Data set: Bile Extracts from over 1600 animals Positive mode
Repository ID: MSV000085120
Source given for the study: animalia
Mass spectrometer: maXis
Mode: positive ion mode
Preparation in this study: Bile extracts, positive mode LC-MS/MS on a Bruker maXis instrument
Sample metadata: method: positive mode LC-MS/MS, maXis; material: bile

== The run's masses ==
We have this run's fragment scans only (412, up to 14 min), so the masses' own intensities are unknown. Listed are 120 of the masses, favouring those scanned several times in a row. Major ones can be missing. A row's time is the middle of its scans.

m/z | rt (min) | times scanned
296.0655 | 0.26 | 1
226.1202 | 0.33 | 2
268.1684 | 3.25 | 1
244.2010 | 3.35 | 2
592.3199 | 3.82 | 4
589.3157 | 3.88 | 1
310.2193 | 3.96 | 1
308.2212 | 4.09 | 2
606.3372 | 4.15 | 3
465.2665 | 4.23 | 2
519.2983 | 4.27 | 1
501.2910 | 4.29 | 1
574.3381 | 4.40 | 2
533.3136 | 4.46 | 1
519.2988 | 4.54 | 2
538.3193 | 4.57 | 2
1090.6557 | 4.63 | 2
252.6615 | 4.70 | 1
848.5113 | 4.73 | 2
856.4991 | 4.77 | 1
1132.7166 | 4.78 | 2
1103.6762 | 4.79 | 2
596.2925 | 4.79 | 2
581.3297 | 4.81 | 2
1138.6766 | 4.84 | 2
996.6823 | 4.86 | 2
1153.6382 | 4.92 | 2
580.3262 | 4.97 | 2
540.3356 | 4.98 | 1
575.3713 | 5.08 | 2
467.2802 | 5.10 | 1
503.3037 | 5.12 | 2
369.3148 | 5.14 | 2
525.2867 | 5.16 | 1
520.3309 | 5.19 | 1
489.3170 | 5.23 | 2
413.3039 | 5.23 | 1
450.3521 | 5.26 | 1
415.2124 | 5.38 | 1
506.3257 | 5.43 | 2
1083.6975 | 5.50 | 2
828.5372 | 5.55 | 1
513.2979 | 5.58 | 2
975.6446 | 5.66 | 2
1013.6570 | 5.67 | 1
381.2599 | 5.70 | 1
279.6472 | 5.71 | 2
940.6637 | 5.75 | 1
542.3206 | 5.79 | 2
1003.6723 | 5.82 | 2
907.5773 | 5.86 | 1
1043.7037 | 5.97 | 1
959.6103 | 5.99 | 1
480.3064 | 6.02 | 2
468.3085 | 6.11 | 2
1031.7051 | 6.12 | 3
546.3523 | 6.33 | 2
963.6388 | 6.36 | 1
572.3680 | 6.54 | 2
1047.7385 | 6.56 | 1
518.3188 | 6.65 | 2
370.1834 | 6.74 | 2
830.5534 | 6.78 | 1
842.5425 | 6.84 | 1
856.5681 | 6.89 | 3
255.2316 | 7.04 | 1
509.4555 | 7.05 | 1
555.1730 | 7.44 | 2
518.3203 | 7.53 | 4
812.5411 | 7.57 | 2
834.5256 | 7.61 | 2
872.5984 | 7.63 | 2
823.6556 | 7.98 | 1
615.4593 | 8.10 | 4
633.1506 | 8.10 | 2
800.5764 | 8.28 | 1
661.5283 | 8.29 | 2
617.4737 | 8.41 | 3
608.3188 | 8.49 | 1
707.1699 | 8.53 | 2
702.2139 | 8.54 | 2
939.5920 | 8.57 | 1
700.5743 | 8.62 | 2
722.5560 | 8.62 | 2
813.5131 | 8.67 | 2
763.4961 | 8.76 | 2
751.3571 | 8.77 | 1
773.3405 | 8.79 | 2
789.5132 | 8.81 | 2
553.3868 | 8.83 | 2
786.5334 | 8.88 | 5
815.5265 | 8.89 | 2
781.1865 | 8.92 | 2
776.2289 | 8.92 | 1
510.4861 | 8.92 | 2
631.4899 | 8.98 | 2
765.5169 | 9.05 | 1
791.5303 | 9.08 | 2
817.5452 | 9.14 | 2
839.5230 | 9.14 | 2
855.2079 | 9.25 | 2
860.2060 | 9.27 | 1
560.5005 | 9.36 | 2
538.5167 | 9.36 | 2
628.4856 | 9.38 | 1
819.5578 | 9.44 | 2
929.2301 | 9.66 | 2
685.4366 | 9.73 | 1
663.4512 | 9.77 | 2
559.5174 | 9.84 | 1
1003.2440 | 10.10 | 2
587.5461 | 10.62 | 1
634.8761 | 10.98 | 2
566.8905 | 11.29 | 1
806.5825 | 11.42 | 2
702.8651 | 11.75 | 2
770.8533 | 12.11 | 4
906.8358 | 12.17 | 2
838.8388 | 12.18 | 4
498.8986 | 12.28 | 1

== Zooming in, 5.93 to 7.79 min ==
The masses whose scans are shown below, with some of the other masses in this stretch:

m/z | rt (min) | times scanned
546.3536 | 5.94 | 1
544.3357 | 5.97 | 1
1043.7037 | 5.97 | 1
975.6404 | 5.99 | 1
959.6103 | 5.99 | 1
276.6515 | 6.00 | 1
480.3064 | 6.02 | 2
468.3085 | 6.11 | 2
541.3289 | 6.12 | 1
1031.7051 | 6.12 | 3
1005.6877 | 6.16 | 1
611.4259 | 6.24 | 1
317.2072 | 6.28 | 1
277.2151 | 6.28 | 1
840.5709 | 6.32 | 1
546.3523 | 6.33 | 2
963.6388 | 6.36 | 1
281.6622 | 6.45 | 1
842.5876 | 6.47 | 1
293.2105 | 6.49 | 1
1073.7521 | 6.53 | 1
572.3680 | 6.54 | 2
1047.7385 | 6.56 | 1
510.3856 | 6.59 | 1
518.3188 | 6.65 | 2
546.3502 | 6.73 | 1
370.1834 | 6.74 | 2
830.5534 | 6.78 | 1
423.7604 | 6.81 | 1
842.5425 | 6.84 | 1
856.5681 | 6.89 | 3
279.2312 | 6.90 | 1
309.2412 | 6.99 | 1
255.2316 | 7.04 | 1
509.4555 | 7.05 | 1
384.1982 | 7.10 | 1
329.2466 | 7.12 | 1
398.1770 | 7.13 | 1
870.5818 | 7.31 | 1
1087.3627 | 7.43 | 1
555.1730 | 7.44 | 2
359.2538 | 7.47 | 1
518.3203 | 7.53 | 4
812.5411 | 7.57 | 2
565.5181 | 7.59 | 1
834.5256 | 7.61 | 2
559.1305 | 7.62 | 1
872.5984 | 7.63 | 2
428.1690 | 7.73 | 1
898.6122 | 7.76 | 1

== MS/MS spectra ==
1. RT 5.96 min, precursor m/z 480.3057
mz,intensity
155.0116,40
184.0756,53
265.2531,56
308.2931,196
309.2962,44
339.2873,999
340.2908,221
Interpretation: Ion formula C23H47NO7P+; adduct and structure open. Class: Glycerophospholipids.
Peak assignments: m/z 339.2873 C21H39O3+; m/z 308.2931 C20H38NO+; m/z 265.2531 C18H33O+

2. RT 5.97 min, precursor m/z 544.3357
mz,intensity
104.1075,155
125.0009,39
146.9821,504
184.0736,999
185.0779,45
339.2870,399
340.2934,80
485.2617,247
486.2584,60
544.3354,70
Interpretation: Ion formula C26H52NNaO7P+; adduct and structure open. Class: Glycerophospholipids.
Peak assignments: m/z 544.3354 C26H52NNaO7P+ precursor; m/z 486.2584 C22H42NNaO7P+; m/z 485.2617 C23H43NaO7P+; m/z 146.9821 C2H5NaO4P+; m/z 104.1075 C5H14NO+

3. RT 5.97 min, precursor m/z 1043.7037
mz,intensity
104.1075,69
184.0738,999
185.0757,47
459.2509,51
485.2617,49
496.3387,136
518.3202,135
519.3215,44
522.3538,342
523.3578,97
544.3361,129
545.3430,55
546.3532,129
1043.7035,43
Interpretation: Likely the lipid LPC 18:1 (C26H52NO7P, [2M+H]+). Another ion of the same compound would help confirm this.
Peak assignments: m/z 1043.7035 C52H105N2O14P2+ precursor; m/z 104.1075 C5H14NO+

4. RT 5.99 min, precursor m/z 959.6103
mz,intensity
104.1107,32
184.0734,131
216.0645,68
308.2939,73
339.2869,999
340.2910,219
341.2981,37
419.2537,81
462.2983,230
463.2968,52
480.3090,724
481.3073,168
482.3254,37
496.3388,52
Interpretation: Ion formula C46H93N2O14P2+; adduct and structure open. Class: Glycerophospholipids.
Peak assignments: m/z 339.2869 C21H39O3+; m/z 308.2939 C20H38NO+

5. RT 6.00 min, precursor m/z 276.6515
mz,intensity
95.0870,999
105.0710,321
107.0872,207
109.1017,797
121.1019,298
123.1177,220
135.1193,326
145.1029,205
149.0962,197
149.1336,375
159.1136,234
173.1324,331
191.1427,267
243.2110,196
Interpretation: No confident formula. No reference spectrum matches.

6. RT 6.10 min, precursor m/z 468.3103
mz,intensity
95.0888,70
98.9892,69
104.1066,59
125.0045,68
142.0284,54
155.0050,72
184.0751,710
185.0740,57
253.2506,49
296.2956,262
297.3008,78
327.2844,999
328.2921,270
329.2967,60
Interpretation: Best ion formula, uncertain: C22H47NO7P+.

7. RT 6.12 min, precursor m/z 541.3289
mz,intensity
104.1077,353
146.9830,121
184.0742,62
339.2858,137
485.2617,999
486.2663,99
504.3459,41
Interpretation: Best ion formula, uncertain: C27H51NaO7P+. Another ion of the same compound would help confirm this.
Peak assignments: m/z 485.2617 C23H43NaO7P+

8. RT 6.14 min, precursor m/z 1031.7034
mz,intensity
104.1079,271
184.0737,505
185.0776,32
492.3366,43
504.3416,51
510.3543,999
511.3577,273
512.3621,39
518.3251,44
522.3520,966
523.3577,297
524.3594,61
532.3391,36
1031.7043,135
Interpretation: Best ion formula, uncertain: C49H106N2NaO14P2+. Another ion of the same compound would help confirm this.
Peak assignments: m/z 1031.7043 C49H106N2NaO14P2+ precursor; m/z 104.1079 C5H14NO+

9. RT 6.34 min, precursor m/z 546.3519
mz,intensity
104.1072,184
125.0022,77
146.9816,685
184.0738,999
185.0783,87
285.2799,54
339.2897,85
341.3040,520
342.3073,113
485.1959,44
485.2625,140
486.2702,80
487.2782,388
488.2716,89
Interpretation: Ion formula C26H54NNaO7P+; adduct and structure open. Class: Glycerophospholipids.
Peak assignments: m/z 488.2716 C22H44NNaO7P+; m/z 487.2782 C23H45NaO7P+; m/z 341.3040 C21H41O3+; m/z 285.2799 C18H37O2+; m/z 146.9816 C2H5NaO4P+; m/z 104.1072 C5H14NO+

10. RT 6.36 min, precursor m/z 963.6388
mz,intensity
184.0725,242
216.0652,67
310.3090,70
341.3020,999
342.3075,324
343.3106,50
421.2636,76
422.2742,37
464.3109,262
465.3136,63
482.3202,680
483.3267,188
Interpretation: Ion formula C46H97N2O14P2+; adduct and structure open. Class: Glycerophospholipids.
Peak assignments: m/z 341.3020 C21H41O3+; m/z 310.3090 C20H40NO+; m/z 216.0652 C12H10NO3+

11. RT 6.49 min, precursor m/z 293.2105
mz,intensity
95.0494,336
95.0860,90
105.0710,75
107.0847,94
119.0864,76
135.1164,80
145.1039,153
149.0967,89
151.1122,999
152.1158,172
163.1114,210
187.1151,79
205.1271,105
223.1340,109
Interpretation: Ion formula C18H29O3+; adduct and structure open.
Peak assignments: m/z 223.1340 C13H19O3+; m/z 163.1114 C11H15O+; m/z 151.1122 C10H15O+; m/z 149.0967 C10H13O+; m/z 135.1164 C10H15+; m/z 119.0864 C9H11+; m/z 107.0847 C8H11+; m/z 105.0710 C8H9+; m/z 95.0860 C7H11+; m/z 95.0494 C6H7O+

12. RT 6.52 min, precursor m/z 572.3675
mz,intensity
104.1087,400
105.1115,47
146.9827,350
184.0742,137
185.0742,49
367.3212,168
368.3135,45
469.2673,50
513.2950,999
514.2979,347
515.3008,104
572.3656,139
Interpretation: Likely formula C28H56NO7P ([M+Na]+, ion C28H56NNaO7P+). Class: Glycerophospholipids.
Peak assignments: m/z 572.3656 C28H56NNaO7P+ precursor; m/z 513.2950 C25H47NaO7P+; m/z 469.2673 C23H43NaO6P+

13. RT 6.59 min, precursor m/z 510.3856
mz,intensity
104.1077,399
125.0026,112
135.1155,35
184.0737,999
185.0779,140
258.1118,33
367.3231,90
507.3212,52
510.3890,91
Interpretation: Likely the lipid LPC O-18:0 (C26H56NO6P, [M+H]+).
Peak assignments: m/z 510.3890 C26H57NO6P+ precursor; m/z 367.3231 C23H43O3+; m/z 104.1077 C5H14NO+

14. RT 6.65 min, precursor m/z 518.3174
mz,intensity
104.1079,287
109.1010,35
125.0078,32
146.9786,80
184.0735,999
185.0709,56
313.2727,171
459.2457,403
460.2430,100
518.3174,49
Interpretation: Ion formula C24H50NNaO7P+; adduct and structure open. Class: Glycerophospholipids.
Peak assignments: m/z 518.3174 C24H50NNaO7P+ precursor; m/z 460.2430 C20H40NNaO7P+; m/z 459.2457 C21H41NaO7P+; m/z 313.2727 C19H37O3+; m/z 104.1079 C5H14NO+

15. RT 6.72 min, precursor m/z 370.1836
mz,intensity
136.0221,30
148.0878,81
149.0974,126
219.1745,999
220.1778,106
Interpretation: Ion formula C22H28NO2S+; adduct and structure open. Class: Benzothiazoles.
Peak assignments: m/z 219.1745 C15H23O+; m/z 149.0974 C10H13O+

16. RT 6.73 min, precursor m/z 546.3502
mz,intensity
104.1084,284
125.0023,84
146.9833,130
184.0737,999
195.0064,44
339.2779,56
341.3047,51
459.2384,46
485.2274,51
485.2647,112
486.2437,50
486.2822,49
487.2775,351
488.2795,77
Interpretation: Ion formula C26H54NNaO7P+; adduct and structure open. Class: Glycerophospholipids.
Peak assignments: m/z 487.2775 C23H45NaO7P+; m/z 341.3047 C21H41O3+; m/z 146.9833 C4H4O4P+; m/z 104.1084 C5H14NO+

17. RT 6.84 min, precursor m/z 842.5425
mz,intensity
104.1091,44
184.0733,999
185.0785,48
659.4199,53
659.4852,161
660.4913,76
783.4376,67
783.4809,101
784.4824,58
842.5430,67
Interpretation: Best ion formula, uncertain: C43H82NNaO11P+. Class: Glycerophospholipids.
Peak assignments: m/z 842.5430 C43H82NNaO11P+ precursor; m/z 783.4809 C40H73NaO11P+

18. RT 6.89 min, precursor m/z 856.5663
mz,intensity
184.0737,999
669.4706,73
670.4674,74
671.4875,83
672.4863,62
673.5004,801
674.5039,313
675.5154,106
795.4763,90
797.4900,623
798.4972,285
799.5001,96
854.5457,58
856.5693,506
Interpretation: Best ion formula, uncertain: C44H84NNaO11P+.
Peak assignments: m/z 856.5693 C44H84NNaO11P+ precursor; m/z 797.4900 C41H75NaO11P+; m/z 670.4674 C33H69NO10P+

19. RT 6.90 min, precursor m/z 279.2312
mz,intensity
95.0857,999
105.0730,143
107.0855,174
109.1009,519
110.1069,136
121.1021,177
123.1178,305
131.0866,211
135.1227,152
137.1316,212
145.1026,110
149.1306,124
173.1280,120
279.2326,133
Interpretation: Ion formula C18H31O2+; adduct and structure open.
Peak assignments: m/z 279.2326 C18H31O2+ precursor; m/z 137.1316 C10H17+; m/z 131.0866 C10H11+; m/z 123.1178 C9H15+; m/z 121.1021 C9H13+; m/z 109.1009 C8H13+; m/z 107.0855 C8H11+; m/z 95.0857 C7H11+

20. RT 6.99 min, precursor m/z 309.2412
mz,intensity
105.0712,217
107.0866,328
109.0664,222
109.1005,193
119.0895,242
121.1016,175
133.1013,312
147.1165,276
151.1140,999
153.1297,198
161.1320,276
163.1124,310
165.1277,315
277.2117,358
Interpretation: Ion formula C19H33O3+; adduct and structure open.

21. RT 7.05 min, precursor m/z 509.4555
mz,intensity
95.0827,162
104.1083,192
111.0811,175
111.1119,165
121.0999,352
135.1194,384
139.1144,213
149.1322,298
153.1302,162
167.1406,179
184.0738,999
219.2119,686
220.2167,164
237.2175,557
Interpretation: Fragments with one fitting formula: 149.1322 C11H17+, 104.1083 C5H14NO+. Often a marker: 104.1083 (choline); isomers are possible. No confident formula. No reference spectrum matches.

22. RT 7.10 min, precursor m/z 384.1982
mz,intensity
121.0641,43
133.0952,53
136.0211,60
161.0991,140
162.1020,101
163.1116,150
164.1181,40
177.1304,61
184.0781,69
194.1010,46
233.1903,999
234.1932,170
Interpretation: Best ion formula, uncertain: C23H30NO2S+. Class: Benzothiazoles.
Peak assignments: m/z 233.1903 C16H25O+; m/z 194.1010 C11H16NS+; m/z 177.1304 C9H21OS+; m/z 163.1116 C11H15O+; m/z 161.0991 C8H17OS+; m/z 136.0211 C7H6NS+; m/z 121.0641 C8H9O+

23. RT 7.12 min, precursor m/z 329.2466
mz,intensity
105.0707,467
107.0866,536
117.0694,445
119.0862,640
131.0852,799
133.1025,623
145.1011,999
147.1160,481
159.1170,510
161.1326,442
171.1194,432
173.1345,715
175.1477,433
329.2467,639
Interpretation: Ion formula C22H33O2+; adduct and structure open.
Peak assignments: m/z 329.2467 C22H33O2+ precursor; m/z 175.1477 C13H19+; m/z 161.1326 C12H17+; m/z 159.1170 C12H15+; m/z 147.1160 C11H15+; m/z 145.1011 C11H13+; m/z 133.1025 C10H13+; m/z 131.0852 C10H11+; m/z 119.0862 C9H11+; m/z 117.0694 C9H9+; m/z 107.0866 C8H11+; m/z 105.0707 C8H9+

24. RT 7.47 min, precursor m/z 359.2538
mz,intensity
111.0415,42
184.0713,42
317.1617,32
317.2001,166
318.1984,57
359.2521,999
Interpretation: Best ion formula, uncertain: C21H36NaO3+. A better scan would help confirm this.

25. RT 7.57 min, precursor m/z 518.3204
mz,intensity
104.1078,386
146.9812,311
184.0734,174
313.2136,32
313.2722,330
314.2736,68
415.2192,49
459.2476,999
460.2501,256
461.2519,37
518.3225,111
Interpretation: Lipid LPC 16:0 (C24H50NO7P, [M+Na]+); chains and positions are not fixed.
Peak assignments: m/z 518.3225 C24H50NNaO7P+ precursor; m/z 459.2476 C21H41NaO7P+; m/z 415.2192 C19H37NaO6P+; m/z 313.2722 C19H37O3+; m/z 146.9812 C2H5NaO4P+; m/z 104.1078 C5H14NO+

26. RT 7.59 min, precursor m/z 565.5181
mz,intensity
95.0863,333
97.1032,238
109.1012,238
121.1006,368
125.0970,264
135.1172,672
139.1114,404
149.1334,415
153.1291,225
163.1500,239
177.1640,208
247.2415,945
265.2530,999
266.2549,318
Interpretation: Ion formula C36H69O4+; adduct and structure open. Class: Fatty Acyls.
Peak assignments: m/z 265.2530 C18H33O+; m/z 247.2415 C18H31+; m/z 177.1640 C13H21+; m/z 149.1334 C11H17+; m/z 139.1114 C9H15O+; m/z 135.1172 C10H15+; m/z 125.0970 C8H13O+; m/z 121.1006 C9H13+; m/z 109.1012 C8H13+; m/z 95.0863 C7H11+

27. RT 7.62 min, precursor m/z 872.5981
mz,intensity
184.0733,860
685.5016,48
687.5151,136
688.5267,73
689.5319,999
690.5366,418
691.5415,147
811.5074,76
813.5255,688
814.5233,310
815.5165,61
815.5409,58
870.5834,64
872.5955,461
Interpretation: Best ion formula, uncertain: C49H88KNO7P+. Another ion of the same compound would help confirm this.
Peak assignments: m/z 872.5955 C49H88KNO7P+ precursor; m/z 815.5409 C46H81KO7P+; m/z 813.5255 C46H79KO7P+

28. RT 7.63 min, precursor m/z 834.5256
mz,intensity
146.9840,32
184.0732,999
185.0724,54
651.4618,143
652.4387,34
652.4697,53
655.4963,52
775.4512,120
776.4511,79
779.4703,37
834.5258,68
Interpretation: Best ion formula, uncertain: C44H78NNaO10P+.
Peak assignments: m/z 834.5258 C44H78NNaO10P+ precursor; m/z 776.4511 C40H68NNaO10P+; m/z 775.4512 C41H69NaO10P+

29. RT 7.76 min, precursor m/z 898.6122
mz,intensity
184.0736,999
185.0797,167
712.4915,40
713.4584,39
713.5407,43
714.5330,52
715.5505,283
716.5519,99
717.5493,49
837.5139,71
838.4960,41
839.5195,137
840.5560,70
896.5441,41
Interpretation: Best ion formula, uncertain: C49H89NO11P+.

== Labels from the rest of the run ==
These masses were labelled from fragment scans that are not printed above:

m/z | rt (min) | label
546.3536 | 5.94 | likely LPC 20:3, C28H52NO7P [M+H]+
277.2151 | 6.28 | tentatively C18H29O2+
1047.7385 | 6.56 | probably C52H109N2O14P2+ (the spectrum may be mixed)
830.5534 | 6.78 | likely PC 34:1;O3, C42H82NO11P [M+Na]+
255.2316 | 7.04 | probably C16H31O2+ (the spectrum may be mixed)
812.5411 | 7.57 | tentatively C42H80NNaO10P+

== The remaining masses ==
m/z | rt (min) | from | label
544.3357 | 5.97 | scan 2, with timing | probably [M+Na]+ of the molecule that gives 1043.7037 (likely LPC 18:1)
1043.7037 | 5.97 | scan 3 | likely LPC 18:1, C26H52NO7P [2M+H]+
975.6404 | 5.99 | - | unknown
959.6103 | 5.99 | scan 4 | C46H93N2O14P2+
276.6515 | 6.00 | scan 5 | unknown
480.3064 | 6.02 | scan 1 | C23H47NO7P+
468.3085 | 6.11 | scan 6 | tentatively C22H47NO7P+
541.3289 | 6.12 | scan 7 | tentatively C27H51NaO7P+
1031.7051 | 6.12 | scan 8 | tentatively C49H106N2NaO14P2+
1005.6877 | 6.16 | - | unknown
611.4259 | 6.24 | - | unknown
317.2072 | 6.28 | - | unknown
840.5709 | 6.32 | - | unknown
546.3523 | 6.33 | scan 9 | C26H54NNaO7P+
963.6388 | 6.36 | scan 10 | C46H97N2O14P2+
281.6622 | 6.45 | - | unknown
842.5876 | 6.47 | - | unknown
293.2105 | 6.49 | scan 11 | C18H29O3+
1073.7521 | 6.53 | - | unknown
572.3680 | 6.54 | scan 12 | probably C28H56NO7P [M+Na]+
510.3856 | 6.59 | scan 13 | likely LPC O-18:0, C26H56NO6P [M+H]+
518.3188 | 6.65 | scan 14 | C24H50NNaO7P+
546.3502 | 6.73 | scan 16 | C26H54NNaO7P+
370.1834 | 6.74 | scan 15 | C22H28NO2S+
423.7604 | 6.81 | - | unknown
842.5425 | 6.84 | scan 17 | tentatively C43H82NNaO11P+
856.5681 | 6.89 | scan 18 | tentatively C44H84NNaO11P+
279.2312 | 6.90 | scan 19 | C18H31O2+
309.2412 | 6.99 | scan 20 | probably C19H33O3+
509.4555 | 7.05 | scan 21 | unknown
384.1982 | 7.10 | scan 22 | tentatively C23H30NO2S+
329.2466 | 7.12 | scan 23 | C22H33O2+
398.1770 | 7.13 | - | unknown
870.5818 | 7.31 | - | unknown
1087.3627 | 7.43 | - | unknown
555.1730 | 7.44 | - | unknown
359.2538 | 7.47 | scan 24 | tentatively C21H36NaO3+
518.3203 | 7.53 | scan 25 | LPC 16:0, C24H50NO7P [M+Na]+
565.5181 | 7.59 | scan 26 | C36H69O4+
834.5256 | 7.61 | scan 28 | tentatively C44H78NNaO10P+
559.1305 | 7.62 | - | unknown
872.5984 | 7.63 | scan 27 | tentatively C49H88KNO7P+
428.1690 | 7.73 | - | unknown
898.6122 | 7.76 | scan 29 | tentatively C49H89NO11P+

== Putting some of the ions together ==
- At 5.97 min, 2 masses probably come from one molecule, likely LPC 18:1 (C26H52NO7P): 1043.7037 [2M+H]+ and 544.3357 [M+Na]+.